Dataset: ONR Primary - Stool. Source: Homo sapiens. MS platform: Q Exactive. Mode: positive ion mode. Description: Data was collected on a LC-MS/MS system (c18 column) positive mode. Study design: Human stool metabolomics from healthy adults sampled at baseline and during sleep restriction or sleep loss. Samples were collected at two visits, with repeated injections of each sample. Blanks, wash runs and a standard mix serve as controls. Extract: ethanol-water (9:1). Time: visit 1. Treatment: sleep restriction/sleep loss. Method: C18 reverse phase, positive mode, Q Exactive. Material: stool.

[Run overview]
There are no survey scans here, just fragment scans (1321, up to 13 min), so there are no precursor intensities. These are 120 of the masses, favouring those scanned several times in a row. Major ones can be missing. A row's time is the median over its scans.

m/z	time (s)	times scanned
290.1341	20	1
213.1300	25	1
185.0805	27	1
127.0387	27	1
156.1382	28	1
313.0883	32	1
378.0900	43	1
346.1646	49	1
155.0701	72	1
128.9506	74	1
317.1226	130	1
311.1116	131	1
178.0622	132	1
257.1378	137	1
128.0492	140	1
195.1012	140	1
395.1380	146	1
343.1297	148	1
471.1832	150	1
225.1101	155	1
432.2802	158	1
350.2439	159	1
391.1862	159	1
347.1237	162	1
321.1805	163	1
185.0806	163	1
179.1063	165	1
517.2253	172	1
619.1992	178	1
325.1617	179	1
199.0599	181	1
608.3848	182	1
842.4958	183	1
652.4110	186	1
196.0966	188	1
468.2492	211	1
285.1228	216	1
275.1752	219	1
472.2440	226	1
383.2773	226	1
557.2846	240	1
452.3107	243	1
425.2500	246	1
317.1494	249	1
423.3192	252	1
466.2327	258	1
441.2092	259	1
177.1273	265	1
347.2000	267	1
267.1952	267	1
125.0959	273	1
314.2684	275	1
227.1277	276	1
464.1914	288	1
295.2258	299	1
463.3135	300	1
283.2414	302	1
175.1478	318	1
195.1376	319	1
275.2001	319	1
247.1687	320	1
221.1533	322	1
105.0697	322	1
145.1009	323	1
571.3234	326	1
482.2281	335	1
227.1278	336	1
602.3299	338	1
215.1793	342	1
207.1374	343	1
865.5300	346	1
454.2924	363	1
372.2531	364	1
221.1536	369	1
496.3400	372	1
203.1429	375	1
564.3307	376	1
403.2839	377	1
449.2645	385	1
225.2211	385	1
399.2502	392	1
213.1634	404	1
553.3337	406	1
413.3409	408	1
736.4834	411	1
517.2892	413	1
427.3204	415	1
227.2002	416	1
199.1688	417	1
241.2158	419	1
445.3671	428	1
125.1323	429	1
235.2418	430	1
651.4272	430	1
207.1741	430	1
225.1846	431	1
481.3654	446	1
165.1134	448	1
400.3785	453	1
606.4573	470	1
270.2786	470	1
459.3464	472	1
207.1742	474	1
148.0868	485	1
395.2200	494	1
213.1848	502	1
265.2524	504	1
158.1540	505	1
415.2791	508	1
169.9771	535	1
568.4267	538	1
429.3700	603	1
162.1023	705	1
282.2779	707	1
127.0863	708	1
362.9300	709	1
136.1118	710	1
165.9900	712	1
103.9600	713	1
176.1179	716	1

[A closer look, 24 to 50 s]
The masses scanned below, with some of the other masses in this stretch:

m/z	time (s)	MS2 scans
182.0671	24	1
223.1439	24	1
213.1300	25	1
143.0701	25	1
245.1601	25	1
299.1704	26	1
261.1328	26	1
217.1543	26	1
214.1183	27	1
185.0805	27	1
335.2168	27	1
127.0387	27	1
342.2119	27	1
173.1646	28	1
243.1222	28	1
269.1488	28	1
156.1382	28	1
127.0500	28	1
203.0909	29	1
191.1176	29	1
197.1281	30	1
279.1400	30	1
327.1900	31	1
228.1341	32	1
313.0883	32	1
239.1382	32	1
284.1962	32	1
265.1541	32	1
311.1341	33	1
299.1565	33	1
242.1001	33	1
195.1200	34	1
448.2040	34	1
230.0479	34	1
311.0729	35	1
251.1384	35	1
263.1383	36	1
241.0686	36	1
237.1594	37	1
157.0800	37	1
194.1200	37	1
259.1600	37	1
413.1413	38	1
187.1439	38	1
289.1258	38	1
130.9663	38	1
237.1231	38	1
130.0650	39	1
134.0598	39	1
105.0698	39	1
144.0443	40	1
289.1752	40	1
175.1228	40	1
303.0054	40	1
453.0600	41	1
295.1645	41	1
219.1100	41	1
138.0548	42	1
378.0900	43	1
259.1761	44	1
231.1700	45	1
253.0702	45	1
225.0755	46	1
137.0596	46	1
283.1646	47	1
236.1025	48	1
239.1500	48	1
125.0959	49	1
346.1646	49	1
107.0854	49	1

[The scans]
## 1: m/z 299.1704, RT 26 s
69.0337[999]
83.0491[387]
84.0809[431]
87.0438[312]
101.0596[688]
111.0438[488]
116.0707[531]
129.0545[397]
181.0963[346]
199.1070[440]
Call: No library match. Tentative formulas, best first: C13H23N4O4+ 0.17. Low-mass fragments fit 116.0707 C5H10NO2+, 87.0438 C4H7O2+, 84.0809 C5H10N+, 83.0491 C5H7O+, 69.0337 C4H5O+.

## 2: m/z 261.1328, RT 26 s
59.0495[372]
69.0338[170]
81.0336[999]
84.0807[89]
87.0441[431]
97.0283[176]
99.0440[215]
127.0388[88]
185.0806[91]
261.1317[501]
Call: Ion C12H21O6+, likely [M+H]+ of C12H20O6; structure open. (p = 0.85).
Annotated peaks:
261.1317 = C12H21O6+ (precursor)
185.0806 = C9H13O4+
127.0388 = C6H7O3+
99.0440 = C5H7O2+
97.0283 = C5H5O2+
87.0441 = C4H7O2+
81.0336 = C5H5O+
69.0338 = C4H5O+
59.0495 = C3H7O+

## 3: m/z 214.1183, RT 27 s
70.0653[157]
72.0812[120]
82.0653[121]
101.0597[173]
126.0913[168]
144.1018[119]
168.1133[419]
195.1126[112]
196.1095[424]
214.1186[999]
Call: Ion C9H16N3O3+, likely [M+H]+ of C9H15N3O3; structure open. (p = 0.86).
Annotated peaks:
214.1186 = C9H16N3O3+ (precursor)
168.1133 = C8H14N3O+
144.1018 = C7H14NO2+
126.0913 = C7H12NO+
101.0597 = C5H9O2+
82.0653 = C5H8N+
72.0812 = C4H10N+
70.0653 = C4H8N+
Candidates for C9H15N3O3 [M+H]+, with the chance of each:
CC(C)C(NC(=O)C=CC(=N)N)C(=O)O (in silico): 0.08
CC(CO)NC(Cc1cnc[nH]1)C(=O)O: 0.03
none of these: 0.89

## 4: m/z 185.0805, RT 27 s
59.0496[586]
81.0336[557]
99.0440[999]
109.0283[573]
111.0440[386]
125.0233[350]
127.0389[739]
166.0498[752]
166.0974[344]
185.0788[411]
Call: Ion C9H13O4+, likely [M+H]+ of C9H12O4; structure open. (p = 0.87).
Annotated peaks:
185.0788 = C9H13O4+ (precursor)
127.0389 = C6H7O3+
125.0233 = C6H5O3+
111.0440 = C6H7O2+
109.0283 = C6H5O2+
99.0440 = C5H7O2+
81.0336 = C5H5O+
59.0496 = C3H7O+

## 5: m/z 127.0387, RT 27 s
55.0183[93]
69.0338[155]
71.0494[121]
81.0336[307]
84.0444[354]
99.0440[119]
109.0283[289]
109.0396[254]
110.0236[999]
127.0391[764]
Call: Composition C6H7O3+; not identified further.

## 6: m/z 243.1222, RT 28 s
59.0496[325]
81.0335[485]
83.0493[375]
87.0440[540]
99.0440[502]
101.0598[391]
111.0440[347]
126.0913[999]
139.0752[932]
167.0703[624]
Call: Elutes with scan 2, and the two masses fit one molecule, C12H20O6, as [M+H]+ there and [M+H-H2O]+ here. From this scan alone: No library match. No formula scored well. Low-mass fragments fit 167.0703 C9H11O3+, 126.0913 C7H12NO+, 111.0440 C6H7O2+, 101.0598 C5H9O2+, 99.0440 C5H7O2+, 87.0440 C4H7O2+, 83.0493 C5H7O+, 81.0335 C5H5O+, 59.0496 C3H7O+.

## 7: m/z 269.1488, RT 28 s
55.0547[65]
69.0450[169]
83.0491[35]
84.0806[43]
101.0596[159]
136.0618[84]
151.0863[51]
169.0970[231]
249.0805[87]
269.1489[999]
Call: Tentative composition C13H21N2O4+. A better scan would help confirm this. (p = 0.77).
Annotated peaks:
269.1489 = C13H21N2O4+ (precursor)
169.0970 = C8H13N2O2+
151.0863 = C8H11N2O+
101.0596 = C5H9O2+
84.0806 = C5H10N+
83.0491 = C5H7O+
69.0450 = C3H5N2+
55.0547 = C4H7+

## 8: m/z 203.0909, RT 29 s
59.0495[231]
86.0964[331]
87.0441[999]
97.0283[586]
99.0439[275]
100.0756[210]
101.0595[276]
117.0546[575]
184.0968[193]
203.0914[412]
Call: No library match. No formula scored well. Low-mass fragments fit 117.0546 C5H9O3+, 101.0595 C5H9O2+, 100.0756 C5H10NO+, 99.0439 C5H7O2+, 97.0283 C5H5O2+, 87.0441 C4H7O2+, 59.0495 C3H7O+.

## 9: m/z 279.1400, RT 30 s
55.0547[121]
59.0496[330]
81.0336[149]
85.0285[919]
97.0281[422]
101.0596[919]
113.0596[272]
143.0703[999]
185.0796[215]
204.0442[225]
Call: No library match. No formula scored well. Low-mass fragments fit 113.0596 C6H9O2+, 101.0596 C5H9O2+, 97.0281 C5H5O2+, 85.0285 C4H5O2+, 81.0336 C5H5O+, 59.0496 C3H7O+, 55.0547 C4H7+.

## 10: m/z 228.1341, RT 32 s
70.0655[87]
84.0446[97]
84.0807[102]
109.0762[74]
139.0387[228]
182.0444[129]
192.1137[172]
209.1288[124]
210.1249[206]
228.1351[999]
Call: Tentative composition C10H18N3O3+. Another ion of the same compound would help confirm this. (p = 0.66).
Annotated peaks:
228.1351 = C10H18N3O3+ (precursor)
192.1137 = C10H14N3O+
139.0387 = C7H7O3+
109.0762 = C6H9N2+
84.0807 = C5H10N+
84.0446 = C4H6NO+
70.0655 = C4H8N+

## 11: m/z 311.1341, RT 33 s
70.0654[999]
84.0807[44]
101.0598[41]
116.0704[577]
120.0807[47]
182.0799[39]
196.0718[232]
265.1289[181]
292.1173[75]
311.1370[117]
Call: Ion C13H19N4O5+, likely [M+H]+ of C13H18N4O5; structure open. (p = 0.85).
Annotated peaks:
311.1370 = C13H19N4O5+ (precursor)
265.1289 = C12H17N4O3+
196.0718 = C8H10N3O3+
120.0807 = C8H10N+
116.0704 = C5H10NO2+
101.0598 = C5H9O2+
84.0807 = C5H10N+
70.0654 = C4H8N+

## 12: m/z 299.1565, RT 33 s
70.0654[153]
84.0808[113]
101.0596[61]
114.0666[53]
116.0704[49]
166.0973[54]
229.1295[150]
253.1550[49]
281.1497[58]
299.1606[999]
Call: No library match. No formula scored well. Low-mass fragments fit 116.0704 C5H10NO2+, 101.0596 C5H9O2+, 84.0808 C5H10N+, 70.0654 C4H8N+.

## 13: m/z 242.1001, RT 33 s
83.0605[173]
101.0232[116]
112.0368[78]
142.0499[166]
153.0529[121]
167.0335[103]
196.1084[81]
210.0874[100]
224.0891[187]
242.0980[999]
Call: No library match. No formula scored well. Losses from the precursor: H2O to 224.0891. Low-mass fragments fit 101.0232 C4H5O3+, 83.0605 C4H7N2+.

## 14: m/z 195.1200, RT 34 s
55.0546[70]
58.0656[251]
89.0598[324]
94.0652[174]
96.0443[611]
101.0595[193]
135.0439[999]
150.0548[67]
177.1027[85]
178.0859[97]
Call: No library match. No formula scored well. Low-mass fragments fit 55.0546 C4H7+.

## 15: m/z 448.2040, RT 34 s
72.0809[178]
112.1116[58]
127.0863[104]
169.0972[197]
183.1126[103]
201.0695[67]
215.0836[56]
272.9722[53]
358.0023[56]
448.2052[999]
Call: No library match. No formula scored well. Low-mass fragments fit 169.0972 C8H13N2O2+, 127.0863 C6H11N2O+, 112.1116 C7H14N+, 72.0809 C4H10N+.

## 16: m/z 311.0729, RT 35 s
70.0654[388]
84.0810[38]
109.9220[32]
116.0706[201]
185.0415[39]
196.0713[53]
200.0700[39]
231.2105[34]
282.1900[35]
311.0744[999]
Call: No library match. No formula scored well. Low-mass fragments fit 84.0810 C5H10N+, 70.0654 C4H8N+.

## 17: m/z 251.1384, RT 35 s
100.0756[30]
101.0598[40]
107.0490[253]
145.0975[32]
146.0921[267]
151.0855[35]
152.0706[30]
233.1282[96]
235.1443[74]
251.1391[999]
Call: Tentative composition C13H19N2O3+. (p = 0.81).
Annotated peaks:
251.1391 = C13H19N2O3+ (precursor)
233.1282 = C13H17N2O2+
152.0706 = C8H10NO2+
151.0855 = C8H11N2O+
145.0975 = C6H13N2O2+
107.0490 = C7H7O+
101.0598 = C5H9O2+
100.0756 = C5H10NO+

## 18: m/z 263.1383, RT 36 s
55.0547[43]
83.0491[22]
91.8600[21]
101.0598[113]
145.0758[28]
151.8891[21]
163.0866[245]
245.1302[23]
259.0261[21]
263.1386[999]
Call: Tentative composition C14H19N2O3+. (p = 0.71).
Annotated peaks:
263.1386 = C14H19N2O3+ (precursor)
163.0866 = C9H11N2O+
145.0758 = C9H9N2+
101.0598 = C5H9O2+
83.0491 = C5H7O+
55.0547 = C4H7+

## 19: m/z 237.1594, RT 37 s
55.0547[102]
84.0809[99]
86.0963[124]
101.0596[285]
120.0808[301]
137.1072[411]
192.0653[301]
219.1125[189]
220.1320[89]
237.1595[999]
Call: Composition C13H21N2O2+; not identified further. (p = 0.92).
Annotated peaks:
237.1595 = C13H21N2O2+ (precursor)
137.1072 = C8H13N2+
120.0808 = C8H10N+
101.0596 = C5H9O2+
86.0963 = C5H12N+
84.0809 = C5H10N+
55.0547 = C4H7+

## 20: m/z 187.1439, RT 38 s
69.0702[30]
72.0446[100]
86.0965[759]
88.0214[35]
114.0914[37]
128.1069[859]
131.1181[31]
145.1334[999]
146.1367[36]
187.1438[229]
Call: Neutral formula C9H18N2O2 ([M+H]+); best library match N-(5-acetamidopentyl)acetamide, SMILES N(CCCCCNC(C)=O)C(C)=O.
Annotated peaks:
187.1438 = C9H19N2O2+ (precursor)
145.1334 = C7H17N2O+
131.1181 = C6H15N2O+
128.1069 = C7H14NO+ (piece *CCCCCNC(C)=O)
114.0914 = C6H12NO+ (piece *CCCCNC(C)=O)
86.0965 = C5H12N+
72.0446 = C3H6NO+
69.0702 = C5H9+

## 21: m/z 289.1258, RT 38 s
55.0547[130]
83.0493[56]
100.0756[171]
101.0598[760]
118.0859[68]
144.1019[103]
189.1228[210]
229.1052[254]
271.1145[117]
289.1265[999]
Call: Composition C11H22NaO7+; not identified further. (p = 0.95).
Annotated peaks:
289.1265 = C11H22NaO7+ (precursor)
271.1145 = C11H20NaO6+
229.1052 = C9H18NaO5+
101.0598 = C5H9O2+
83.0493 = C5H7O+
55.0547 = C4H7+

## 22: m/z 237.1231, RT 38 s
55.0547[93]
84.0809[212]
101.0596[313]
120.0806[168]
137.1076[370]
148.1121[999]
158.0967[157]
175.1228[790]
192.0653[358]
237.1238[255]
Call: Composition C12H17N2O3+; not identified further. (p = 0.98).
Annotated peaks:
237.1238 = C12H17N2O3+ (precursor)
192.0653 = C10H10NO3+
175.1228 = C11H15N2+
158.0967 = C11H12N+
148.1121 = C10H14N+
137.1076 = C8H13N2+
120.0806 = C8H10N+
101.0596 = C5H9O2+
84.0809 = C5H10N+
55.0547 = C4H7+
Candidates for C12H18N2O4 [M+H-H2O]+, with the chance of each:
pyrraline, NC(CCCCn1c(C=O)ccc1CO)C(=O)O: 0.15
none of these: 0.85

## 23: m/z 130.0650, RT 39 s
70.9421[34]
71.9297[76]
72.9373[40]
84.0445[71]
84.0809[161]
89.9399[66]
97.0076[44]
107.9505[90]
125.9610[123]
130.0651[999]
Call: Tentative composition C9H8N+. Another ion of the same compound would help confirm this.

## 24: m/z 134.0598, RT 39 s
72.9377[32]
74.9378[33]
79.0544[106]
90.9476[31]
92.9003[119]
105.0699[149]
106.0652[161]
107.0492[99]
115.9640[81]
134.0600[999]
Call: Composition C8H8NO+; not identified further.

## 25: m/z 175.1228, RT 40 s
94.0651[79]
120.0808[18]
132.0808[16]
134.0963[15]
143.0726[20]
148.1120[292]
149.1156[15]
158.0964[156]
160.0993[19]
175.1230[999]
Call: Composition C11H15N2+; not identified further. (p = 0.97).
Annotated peaks:
175.1230 = C11H15N2+ (precursor)
158.0964 = C11H12N+
148.1120 = C10H14N+
134.0963 = C9H12N+
132.0808 = C9H10N+
120.0808 = C8H10N+
94.0651 = C6H8N+

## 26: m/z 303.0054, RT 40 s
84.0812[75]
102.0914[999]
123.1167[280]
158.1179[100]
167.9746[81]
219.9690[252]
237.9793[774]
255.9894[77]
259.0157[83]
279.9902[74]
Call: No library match. No formula scored well. Low-mass fragments fit 102.0914 C5H12NO+, 84.0812 C5H10N+.

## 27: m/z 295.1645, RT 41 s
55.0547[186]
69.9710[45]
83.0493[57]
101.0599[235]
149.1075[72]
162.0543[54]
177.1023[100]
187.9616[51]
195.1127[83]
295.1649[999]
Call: Composition C15H23N2O4+; not identified further. (p = 0.95).
Annotated peaks:
295.1649 = C15H23N2O4+ (precursor)
195.1127 = C10H15N2O2+
177.1023 = C10H13N2O+
162.0543 = C9H8NO2+
149.1075 = C9H13N2+
101.0599 = C5H9O2+
83.0493 = C5H7O+
55.0547 = C4H7+

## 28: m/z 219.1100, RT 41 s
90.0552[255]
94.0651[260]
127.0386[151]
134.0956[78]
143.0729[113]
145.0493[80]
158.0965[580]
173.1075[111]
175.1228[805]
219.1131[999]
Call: Ion C12H15N2O2+, likely [M+H]+ of C12H14N2O2; structure open. (p = 0.87).
Annotated peaks:
219.1131 = C12H15N2O2+ (precursor)
175.1228 = C11H15N2+
173.1075 = C11H13N2+
158.0965 = C11H12N+
143.0729 = C10H9N+•
134.0956 = C9H12N+
94.0651 = C6H8N+
90.0552 = C3H8NO2+

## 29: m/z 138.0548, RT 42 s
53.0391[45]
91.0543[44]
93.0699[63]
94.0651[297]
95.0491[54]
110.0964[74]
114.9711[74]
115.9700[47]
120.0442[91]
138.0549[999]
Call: Composition C7H8NO2+; not identified further. (p = 1.00).
Annotated peaks:
138.0549 = C7H8NO2+ (precursor)
120.0442 = C7H6NO+
95.0491 = C6H7O+
94.0651 = C6H8N+
53.0391 = C4H5+

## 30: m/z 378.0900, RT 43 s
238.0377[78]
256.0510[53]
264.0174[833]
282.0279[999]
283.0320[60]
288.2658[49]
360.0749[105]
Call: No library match. No formula scored well.

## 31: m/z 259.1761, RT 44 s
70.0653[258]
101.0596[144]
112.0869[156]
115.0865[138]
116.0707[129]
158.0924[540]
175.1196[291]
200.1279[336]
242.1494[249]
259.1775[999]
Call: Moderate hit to Arg-C5:0, CCCCC(=O)NC(CCCNC(=N)N)C(=O)O; C11H22N4O3 as [M+H]+. The formula is firmer than the structure.
Annotated peaks:
259.1775 = C11H23N4O3+ (precursor)
242.1494 = C11H20N3O3+
200.1279 = C10H18NO3+
175.1196 = C6H15N4O2+
158.0924 = C6H12N3O2+
116.0707 = C5H10NO2+
115.0865 = C5H11N2O+
112.0869 = C5H10N3+
70.0653 = C4H8N+

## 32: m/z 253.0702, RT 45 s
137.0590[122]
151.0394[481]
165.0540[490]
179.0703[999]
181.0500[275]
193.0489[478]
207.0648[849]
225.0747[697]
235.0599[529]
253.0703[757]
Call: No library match. No formula scored well. Losses from the precursor: H2O to 235.0599, CO to 225.0747, CH2O2 to 207.0648, C2H2O3 to 179.0703.

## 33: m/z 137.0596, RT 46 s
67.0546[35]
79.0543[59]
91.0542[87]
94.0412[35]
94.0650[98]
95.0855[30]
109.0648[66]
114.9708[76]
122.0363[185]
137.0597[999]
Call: Composition C8H9O2+; not identified further. (p = 1.00).
Annotated peaks:
137.0597 = C8H9O2+ (precursor)
122.0363 = C7H6O2+•
109.0648 = C7H9O+
94.0412 = C6H6O+•
91.0542 = C7H7+
79.0543 = C6H7+
67.0546 = C5H7+

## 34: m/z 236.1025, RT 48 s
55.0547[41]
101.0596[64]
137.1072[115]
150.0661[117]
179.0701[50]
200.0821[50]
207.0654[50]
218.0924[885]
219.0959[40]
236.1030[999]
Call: Ion C11H14N3O3+, likely [M+H]+ of C11H13N3O3; structure open. (p = 0.85).
Annotated peaks:
236.1030 = C11H14N3O3+ (precursor)
218.0924 = C11H12N3O2+
200.0821 = C11H10N3O+
179.0701 = C10H11O3+
150.0661 = C7H8N3O+
137.1072 = C8H13N2+
101.0596 = C5H9O2+
55.0547 = C4H7+
Candidates for C11H13N3O3 [M+H]+, with the chance of each:
4-[(2-oxo-1,3-dihydrobenzimidazol-5-yl)amino]butanoic acid, O=C(O)CCCNc1ccc2[nH]c(=O)[nH]c2c1: 0.37
none of these: 0.63

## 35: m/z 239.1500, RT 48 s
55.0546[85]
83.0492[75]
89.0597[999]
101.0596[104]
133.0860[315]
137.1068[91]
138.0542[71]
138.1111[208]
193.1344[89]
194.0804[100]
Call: Composition C11H19N4O2+; not identified further. Another ion of the same compound would help confirm this. (p = 0.95).
Annotated peaks:
138.0542 = C7H8NO2+
137.1068 = C8H13N2+
101.0596 = C5H9O2+
83.0492 = C5H7O+
55.0546 = C4H7+

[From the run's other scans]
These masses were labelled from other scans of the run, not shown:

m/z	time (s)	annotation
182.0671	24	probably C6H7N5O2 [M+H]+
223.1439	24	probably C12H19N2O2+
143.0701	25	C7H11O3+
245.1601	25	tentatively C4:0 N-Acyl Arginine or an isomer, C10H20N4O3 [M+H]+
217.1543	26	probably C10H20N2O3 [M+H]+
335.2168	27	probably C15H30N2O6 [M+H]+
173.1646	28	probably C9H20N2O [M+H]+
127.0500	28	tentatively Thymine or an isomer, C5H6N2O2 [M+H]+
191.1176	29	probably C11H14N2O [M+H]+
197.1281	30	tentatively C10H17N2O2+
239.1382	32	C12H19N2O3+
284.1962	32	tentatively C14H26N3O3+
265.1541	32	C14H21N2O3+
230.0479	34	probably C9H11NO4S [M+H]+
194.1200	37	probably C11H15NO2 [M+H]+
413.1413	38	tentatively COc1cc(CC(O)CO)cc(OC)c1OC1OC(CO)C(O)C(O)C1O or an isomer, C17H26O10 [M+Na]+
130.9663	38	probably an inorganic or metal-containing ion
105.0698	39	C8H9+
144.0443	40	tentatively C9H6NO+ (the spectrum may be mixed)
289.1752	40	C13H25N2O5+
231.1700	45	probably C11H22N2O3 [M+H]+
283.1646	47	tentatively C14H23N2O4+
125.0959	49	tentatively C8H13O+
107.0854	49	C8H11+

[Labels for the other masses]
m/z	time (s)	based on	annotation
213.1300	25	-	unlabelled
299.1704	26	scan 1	unlabelled
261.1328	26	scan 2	probably C12H20O6 [M+H]+
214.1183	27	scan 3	probably C9H15N3O3 [M+H]+
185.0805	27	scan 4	probably C9H12O4 [M+H]+
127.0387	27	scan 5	probably C6H7O3+
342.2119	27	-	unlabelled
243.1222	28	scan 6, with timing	probably [M+H-H2O]+ of the molecule that gives 261.1328 (C12H20O6)
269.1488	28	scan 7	tentatively C13H21N2O4+
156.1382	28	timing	probably [M+H-NH3]+ of the molecule that gives 173.1646 (C9H20N2O)
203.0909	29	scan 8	unlabelled
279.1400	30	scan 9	unlabelled
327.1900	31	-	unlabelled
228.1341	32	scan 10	tentatively C10H18N3O3+
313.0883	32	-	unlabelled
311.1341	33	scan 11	probably C13H18N4O5 [M+H]+
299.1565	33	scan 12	unlabelled
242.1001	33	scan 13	unlabelled
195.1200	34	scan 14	unlabelled
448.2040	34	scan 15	unlabelled
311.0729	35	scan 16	unlabelled
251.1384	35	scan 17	tentatively C13H19N2O3+
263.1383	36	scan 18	tentatively C14H19N2O3+
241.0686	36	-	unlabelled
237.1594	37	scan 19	C13H21N2O2+
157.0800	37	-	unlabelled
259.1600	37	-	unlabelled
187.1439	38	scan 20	putatively N-(5-acetamidopentyl)acetamide, C9H18N2O2 [M+H]+
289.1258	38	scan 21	C11H22NaO7+
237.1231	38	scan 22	C12H17N2O3+
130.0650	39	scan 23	tentatively C9H8N+
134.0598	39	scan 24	probably C8H8NO+
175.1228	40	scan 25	C11H15N2+
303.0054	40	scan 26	unlabelled
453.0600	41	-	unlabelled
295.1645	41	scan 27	C15H23N2O4+
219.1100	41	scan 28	probably C12H14N2O2 [M+H]+
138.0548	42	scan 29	C7H8NO2+
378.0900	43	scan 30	unlabelled
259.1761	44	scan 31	tentatively Arg-C5:0 or an isomer, C11H22N4O3 [M+H]+
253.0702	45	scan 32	unlabelled
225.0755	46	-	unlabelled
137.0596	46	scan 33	C8H9O2+
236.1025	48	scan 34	probably C11H13N3O3 [M+H]+
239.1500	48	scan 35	probably C11H19N4O2+
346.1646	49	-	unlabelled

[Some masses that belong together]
- At 26 s, 2 masses probably come from one molecule, C12H20O6: 261.1328 [M+H]+ and 243.1222 [M+H-H2O]+.
- At 28 s, 2 masses probably come from one molecule, C9H20N2O: 173.1646 [M+H]+ and 156.1382 [M+H-NH3]+.